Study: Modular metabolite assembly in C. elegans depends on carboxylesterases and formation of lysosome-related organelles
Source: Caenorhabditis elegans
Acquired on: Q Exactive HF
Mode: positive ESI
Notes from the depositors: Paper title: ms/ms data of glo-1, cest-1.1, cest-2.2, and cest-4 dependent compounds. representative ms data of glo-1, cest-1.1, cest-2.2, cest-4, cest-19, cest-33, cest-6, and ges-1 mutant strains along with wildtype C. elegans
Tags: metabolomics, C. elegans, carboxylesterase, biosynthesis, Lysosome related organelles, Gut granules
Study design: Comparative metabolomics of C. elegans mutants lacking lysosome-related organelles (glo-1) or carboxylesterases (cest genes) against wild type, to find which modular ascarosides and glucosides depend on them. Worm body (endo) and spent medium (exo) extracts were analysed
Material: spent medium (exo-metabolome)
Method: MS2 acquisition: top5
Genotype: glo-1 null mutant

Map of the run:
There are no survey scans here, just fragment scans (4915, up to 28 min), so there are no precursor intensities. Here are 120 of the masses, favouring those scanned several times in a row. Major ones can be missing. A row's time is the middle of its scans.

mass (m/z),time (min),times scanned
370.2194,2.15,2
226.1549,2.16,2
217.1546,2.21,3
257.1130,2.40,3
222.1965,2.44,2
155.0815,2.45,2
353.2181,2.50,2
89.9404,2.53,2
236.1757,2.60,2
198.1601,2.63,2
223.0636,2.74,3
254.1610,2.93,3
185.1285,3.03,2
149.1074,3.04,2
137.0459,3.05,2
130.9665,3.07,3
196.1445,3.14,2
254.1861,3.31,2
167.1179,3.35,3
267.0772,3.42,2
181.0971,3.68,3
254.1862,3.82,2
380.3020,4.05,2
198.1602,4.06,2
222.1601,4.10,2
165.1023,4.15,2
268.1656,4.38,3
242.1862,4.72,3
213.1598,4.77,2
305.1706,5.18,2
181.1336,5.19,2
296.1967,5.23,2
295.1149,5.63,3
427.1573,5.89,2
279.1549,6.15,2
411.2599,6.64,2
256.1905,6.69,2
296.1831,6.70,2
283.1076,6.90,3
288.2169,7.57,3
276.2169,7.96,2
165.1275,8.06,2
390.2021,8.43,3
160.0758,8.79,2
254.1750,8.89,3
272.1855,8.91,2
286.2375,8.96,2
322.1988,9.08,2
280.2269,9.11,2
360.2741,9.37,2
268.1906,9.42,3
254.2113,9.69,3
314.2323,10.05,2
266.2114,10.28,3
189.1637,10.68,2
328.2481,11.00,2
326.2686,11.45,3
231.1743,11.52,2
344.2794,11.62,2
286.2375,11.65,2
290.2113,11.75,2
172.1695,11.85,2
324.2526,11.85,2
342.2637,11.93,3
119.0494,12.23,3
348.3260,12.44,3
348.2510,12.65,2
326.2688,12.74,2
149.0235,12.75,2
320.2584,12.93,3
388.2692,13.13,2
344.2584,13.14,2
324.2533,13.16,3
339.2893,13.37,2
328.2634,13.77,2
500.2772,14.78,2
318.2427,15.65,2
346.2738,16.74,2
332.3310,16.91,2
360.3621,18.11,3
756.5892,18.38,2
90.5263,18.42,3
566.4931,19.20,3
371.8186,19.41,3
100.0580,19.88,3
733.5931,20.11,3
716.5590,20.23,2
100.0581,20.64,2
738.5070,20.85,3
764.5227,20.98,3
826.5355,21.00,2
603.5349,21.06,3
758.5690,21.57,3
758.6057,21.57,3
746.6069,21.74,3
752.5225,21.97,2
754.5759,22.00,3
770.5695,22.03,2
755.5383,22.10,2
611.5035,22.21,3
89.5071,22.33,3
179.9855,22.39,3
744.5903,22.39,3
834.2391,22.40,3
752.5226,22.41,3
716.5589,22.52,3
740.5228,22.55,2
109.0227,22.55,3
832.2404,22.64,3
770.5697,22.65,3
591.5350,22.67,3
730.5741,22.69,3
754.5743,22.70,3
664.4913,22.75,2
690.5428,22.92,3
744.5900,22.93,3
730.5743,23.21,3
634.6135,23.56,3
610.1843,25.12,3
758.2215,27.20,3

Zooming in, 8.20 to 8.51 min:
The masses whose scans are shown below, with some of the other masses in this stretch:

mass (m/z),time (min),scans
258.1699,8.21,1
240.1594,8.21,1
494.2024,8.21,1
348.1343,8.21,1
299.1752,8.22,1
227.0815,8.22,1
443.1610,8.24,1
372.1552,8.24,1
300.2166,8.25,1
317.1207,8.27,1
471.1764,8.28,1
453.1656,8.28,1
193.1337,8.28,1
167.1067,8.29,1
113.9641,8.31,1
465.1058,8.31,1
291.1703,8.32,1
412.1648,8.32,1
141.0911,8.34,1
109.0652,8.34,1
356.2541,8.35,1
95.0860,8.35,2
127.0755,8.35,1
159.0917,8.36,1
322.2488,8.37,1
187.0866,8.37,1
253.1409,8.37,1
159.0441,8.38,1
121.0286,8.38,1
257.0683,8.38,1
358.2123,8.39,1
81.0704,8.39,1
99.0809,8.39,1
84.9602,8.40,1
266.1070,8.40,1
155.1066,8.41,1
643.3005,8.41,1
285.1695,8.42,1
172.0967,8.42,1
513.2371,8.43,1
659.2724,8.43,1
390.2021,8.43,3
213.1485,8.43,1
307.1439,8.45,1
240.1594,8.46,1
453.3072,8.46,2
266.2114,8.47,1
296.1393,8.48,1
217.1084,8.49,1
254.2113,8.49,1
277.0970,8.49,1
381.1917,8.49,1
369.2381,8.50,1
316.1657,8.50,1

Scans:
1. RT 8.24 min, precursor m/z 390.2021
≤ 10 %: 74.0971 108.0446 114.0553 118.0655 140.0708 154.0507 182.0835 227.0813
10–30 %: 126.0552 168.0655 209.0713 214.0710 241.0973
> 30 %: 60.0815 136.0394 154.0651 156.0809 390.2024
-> By mass alone: 156.0809 C11H10N+, 140.0708 C7H10NO2+, 136.0394 C7H6NO2+, 126.0552 C6H8NO2+, 60.0815 C3H10N+.

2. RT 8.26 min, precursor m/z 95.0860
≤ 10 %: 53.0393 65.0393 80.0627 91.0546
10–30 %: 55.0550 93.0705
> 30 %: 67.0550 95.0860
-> The ion is C7H11+.
Possible structures for C7H12O [M+H-H2O]+ (probability): 2E,4Z-Heptadien-1-ol, CCC=CC=CCO, p=13% | something else, p=87%

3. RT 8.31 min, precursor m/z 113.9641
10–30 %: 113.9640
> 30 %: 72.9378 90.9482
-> Reads as inorganic or metal-containing ion.

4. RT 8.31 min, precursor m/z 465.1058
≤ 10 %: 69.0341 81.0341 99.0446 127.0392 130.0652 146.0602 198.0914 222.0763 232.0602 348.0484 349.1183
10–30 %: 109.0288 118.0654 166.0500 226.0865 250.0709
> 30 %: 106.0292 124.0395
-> Peaks explained: 226.0865 C14H12NO2+, 166.0500 C8H8NO3+, 124.0395 C6H6NO2+, 118.0654 C8H8N+, 109.0288 C6H5O2+, 106.0292 C6H4NO+. [M+H]+ of C20H21N2O9P; a weak lead is O=C(OCC1OC(n2ccc3ccccc32)C(O)C(OP(=O)(O)O)C1O)c1cccnc1 or something close to it. Likely class: Indoles and derivatives.
Possible structures for C20H21N2O9P [M+H]+ (probability): O=C(OCC1OC(n2ccc3ccccc32)C(O)C(OP(=O)(O)O)C1O)c1cccnc1, p=40% | something else, p=60%

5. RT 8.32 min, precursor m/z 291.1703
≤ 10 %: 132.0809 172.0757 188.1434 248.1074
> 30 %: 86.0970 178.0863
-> Likely formula C16H22N2O3 ([M+H]+, ion C16H23N2O3+). Likely class: Carboxylic acids and derivatives.
Possible structures for C16H22N2O3 [M+H]+ (probability): CCC(C)C(N)C(=O)N1Cc2ccccc2CC1C(=O)O, p=8% | CC(C)CC(N)C(=O)N1Cc2ccccc2CC1C(=O)O, p=8% | something else, p=84%

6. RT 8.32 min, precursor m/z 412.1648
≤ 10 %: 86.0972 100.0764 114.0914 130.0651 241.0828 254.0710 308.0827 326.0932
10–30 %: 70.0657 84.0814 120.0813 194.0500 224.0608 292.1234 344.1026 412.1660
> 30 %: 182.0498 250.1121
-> Assigned ions: 250.1121 C10H20NO4S+, 194.0500 C7H8N5S+. Likely formula C17H25N5O5S ([M+H]+, ion C17H26N5O5S+).
Possible structures for C17H25N5O5S [M+H]+ (probability): CSc1nc(NCC=C(C)C)c2ncn(C3OC(CO)C(O)C(O)C3O)c2n1 (in silico), p=21% | something else, p=79%

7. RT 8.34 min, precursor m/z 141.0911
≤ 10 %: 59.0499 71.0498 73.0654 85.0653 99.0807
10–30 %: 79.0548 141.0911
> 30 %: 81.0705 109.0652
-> The ion is C8H13O2+.

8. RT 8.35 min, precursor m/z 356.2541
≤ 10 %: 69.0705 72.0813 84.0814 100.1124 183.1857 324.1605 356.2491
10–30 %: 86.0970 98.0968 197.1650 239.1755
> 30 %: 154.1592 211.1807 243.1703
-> Peaks explained: 211.1807 C12H23N2O+, 197.1650 C11H21N2O+, 154.1592 C10H20N+, 86.0970 C5H12N+. Likely formula C18H33N3O4 ([M+H]+, ion C18H34N3O4+). Likely class: Carboxylic acids and derivatives.

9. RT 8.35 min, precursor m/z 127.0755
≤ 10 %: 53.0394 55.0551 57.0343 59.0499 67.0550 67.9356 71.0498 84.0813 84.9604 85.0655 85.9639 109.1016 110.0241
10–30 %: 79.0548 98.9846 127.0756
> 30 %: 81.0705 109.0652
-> Likely formula C7H10O2 ([M+H]+, ion C7H11O2+).

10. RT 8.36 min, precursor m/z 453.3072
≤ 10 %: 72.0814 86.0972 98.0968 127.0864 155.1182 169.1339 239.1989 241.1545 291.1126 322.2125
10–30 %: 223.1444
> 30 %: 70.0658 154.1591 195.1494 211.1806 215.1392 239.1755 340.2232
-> Likely formula C23H40N4O5 ([M+H]+, ion C23H41N4O5+).

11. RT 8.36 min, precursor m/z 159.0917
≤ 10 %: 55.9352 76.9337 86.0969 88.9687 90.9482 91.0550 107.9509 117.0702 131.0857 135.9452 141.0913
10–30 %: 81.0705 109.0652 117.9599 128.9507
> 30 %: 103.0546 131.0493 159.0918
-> The ion is C10H11N2+. This ion alone may not settle the call.

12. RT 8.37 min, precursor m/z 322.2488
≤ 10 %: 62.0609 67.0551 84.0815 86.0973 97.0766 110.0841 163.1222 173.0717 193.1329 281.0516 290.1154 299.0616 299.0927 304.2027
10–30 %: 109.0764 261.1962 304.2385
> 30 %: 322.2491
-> Losses from the precursor: H2O to 304.2385. By mass alone: 109.0764 C6H9N2+, 97.0766 C5H9N2+, 86.0973 C5H12N+, 84.0815 C5H10N+.

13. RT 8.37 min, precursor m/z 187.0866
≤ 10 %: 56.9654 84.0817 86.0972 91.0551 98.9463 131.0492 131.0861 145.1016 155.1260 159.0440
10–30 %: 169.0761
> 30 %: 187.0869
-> Fragments: 169.0761 C11H9N2+, 131.0492 C9H7O+. Likely formula C11H10N2O ([M+H]+, ion C11H11N2O+).

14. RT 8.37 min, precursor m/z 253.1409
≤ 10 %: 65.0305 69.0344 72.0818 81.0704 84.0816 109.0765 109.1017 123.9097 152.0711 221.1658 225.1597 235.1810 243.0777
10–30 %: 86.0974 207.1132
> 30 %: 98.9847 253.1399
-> By mass alone: 109.1017 C8H13+, 109.0765 C6H9N2+, 84.0816 C5H10N+, 81.0704 C6H9+. Commonly read as 84.0816 (lysine or pipecolate immonium), though other structures fit.

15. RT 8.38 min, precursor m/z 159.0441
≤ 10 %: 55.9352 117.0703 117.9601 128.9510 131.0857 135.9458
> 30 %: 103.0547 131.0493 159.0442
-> The ion is C10H7O2+.
Possible structures for C10H6O2 [M+H]+ (probability): 1,2-Naphthoquinone, O=C1C=Cc2ccccc2C1=O, p=11% | 1,4-Naphthoquinone, O=C1C=CC(=O)c2ccccc21, p=7% | 3-methylideneindene-1,2-dione, C=C1C(=O)C(=O)c2ccccc21, p=5% | something else, p=77%

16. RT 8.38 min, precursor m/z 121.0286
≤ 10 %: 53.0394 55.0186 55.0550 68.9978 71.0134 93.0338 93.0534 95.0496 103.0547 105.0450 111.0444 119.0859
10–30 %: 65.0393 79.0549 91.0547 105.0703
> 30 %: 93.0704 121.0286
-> The ion is C7H5O2+.

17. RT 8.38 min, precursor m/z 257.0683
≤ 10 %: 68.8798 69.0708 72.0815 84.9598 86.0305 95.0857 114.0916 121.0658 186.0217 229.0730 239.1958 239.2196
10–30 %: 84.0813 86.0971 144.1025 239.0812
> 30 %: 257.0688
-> Ranked ion formulas (unconfirmed): C10H14N2O4P+, score 0.47. By mass alone: 121.0658 C8H9O+, 114.0916 C6H12NO+, 86.0971 C5H12N+, 84.0813 C5H10N+, 72.0815 C4H10N+. Commonly read as 86.0971 (leucine or isoleucine immonium), 84.0813 (lysine or pipecolate immonium), though other structures fit.

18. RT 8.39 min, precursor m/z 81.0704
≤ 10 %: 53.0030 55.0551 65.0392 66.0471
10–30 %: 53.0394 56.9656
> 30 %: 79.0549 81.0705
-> Losses from the precursor: C2H4 to 53.0394. By mass alone: 79.0549 C6H7+.

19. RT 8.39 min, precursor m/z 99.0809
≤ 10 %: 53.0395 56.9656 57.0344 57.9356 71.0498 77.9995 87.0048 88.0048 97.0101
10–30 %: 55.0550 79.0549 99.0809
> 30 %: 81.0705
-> Fragment formulas: 81.0705 C6H9+, 57.0344 C3H5O+, 55.0550 C4H7+. Likely formula C6H10O ([M+H]+, ion C6H11O+).
Possible structures for C6H10O [M+H]+ (probability): Cyclohexanone, O=C1CCCCC1, p=10% | something else, p=90%

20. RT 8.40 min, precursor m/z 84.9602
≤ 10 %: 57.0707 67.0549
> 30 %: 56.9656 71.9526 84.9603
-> Reads as inorganic or metal-containing ion. A better scan would help confirm this.

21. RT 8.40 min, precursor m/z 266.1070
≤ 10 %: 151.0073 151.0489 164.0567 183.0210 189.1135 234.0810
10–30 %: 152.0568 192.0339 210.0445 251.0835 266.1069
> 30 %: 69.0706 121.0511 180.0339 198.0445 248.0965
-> Assigned product ions: 210.0445 C7H8N5OS+, 198.0445 C6H8N5OS+, 180.0339 C6H6N5S+, 152.0568 C5H6N5O+, 121.0511 C5H5N4+, 69.0706 C5H9+. Likely formula C11H15N5OS ([M+H]+, ion C11H16N5OS+). Likely class: Imidazopyrimidines.
Possible structures for C11H15N5OS [M+H]+ (probability): CC(C)=CCNc1nc(S(C)=O)nc2nc[nH]c12 (in silico), p=21% | something else, p=79%

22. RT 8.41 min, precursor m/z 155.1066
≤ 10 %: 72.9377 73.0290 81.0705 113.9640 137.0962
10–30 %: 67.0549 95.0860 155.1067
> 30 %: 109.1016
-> Likely formula C9H14O2 ([M+H]+, ion C9H15O2+).

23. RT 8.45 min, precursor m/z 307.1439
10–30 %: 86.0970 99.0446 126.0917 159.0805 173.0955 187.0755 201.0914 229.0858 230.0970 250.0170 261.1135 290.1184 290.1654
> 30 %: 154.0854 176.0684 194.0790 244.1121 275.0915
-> Losses from the precursor: NH3 to 290.1184. By mass alone: 126.0917 C7H12NO+, 99.0446 C5H7O2+, 86.0970 C5H12N+.

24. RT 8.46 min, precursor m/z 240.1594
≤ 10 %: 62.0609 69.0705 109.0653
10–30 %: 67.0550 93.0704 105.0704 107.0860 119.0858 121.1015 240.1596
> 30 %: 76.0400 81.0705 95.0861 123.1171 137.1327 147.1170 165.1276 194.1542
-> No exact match. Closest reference: 3-hydroxydecanoyl glycine, CCCCCCCC(O)CC(=O)NCC(=O)O ([M+H-H2O]+ 228.1594), shifted by +12.0000 (+C). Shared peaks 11, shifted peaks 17. That gives C13H22NO3+. The formula is firmer than the structure.

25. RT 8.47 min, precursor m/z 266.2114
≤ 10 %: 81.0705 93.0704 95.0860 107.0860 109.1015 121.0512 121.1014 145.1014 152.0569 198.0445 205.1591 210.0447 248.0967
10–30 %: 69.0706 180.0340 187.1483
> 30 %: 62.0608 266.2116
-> Assigned product ions: 187.1483 C14H19+, 121.1014 C9H13+, 69.0706 C5H9+, 62.0608 C2H8NO+. Level 3: NAE 14:3 | C16H27NO2 | [M+H]+.

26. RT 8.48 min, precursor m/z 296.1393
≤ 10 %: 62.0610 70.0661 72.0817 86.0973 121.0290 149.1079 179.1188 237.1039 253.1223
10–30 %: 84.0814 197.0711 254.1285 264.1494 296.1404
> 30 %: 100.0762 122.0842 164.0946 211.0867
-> Ranked ion formulas (unconfirmed): C17H18N3O2+, score 0.85. The first would be C17H17N3O2 as [M+H]+. If C17H18N3O2+: fragment formulas: 211.0867 C13H11N2O+, 197.0711 C12H9N2O+, 100.0762 C5H10NO+, 84.0814 C5H10N+.

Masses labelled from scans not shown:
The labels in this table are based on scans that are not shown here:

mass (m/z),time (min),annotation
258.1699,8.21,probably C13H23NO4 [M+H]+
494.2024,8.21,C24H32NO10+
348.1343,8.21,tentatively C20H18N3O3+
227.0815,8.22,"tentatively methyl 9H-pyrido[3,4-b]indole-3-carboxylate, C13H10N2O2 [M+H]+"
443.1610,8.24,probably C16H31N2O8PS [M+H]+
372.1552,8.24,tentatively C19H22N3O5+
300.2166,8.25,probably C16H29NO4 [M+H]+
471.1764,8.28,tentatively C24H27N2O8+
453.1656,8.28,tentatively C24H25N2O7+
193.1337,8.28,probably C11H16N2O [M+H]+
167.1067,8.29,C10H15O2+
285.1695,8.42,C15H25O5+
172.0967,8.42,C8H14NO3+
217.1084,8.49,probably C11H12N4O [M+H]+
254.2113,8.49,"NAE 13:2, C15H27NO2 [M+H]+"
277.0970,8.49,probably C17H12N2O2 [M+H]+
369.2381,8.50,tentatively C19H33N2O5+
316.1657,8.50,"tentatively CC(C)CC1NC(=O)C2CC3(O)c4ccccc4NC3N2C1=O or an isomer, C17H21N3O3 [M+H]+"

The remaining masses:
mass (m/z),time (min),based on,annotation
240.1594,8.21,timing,probably [M+H-H2O]+ of the molecule that gives 258.1699 (C13H23NO4)
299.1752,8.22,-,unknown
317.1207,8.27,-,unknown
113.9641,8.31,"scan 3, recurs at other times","probably an inorganic or metal-containing ion (perhaps background, or a peak's tail)"
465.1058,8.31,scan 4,"tentatively O=C(OCC1OC(n2ccc3ccccc32)C(O)C(OP(=O)(O)O)C1O)c1cccnc1 or an isomer, C20H21N2O9P [M+H]+"
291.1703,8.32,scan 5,probably C16H22N2O3 [M+H]+
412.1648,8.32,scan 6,probably C17H25N5O5S [M+H]+
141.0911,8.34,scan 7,C8H13O2+
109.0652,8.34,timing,probably [M+H-H2O]+ of the molecule that gives 127.0755 (C7H10O2)
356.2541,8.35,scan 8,probably C18H33N3O4 [M+H]+
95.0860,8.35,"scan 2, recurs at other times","C7H11+ (perhaps background, or a peak's tail)"
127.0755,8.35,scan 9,probably C7H10O2 [M+H]+
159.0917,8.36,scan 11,probably C10H11N2+
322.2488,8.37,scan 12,unknown
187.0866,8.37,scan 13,probably C11H10N2O [M+H]+
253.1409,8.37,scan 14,unknown
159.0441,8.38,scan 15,C10H7O2+
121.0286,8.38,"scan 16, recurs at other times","probably C7H5O2+ (perhaps background, or a peak's tail)"
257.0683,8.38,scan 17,unknown
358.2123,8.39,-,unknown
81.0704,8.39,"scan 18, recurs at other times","unknown (perhaps background, or a peak's tail)"
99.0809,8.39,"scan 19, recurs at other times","probably C6H10O [M+H]+ (perhaps background, or a peak's tail)"
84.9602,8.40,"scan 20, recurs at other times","probably an inorganic or metal-containing ion (perhaps background, or a peak's tail)"
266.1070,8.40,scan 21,probably C11H15N5OS [M+H]+
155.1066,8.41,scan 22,probably C9H14O2 [M+H]+
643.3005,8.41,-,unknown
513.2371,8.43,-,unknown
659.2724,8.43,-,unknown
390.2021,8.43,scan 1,unknown
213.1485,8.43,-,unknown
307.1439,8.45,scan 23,unknown
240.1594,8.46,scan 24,C13H22NO3+
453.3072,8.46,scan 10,probably C23H40N4O5 [M+H]+
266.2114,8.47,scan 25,"NAE 14:3, C16H27NO2 [M+H]+"
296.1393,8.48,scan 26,unknown
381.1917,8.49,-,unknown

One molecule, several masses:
- At 8.21 min, 2 masses probably come from one molecule, C13H23NO4: 258.1699 [M+H]+ and 240.1594 [M+H-H2O]+.
- At 8.35 min, 2 masses probably come from one molecule, C7H10O2: 127.0755 [M+H]+ and 109.0652 [M+H-H2O]+.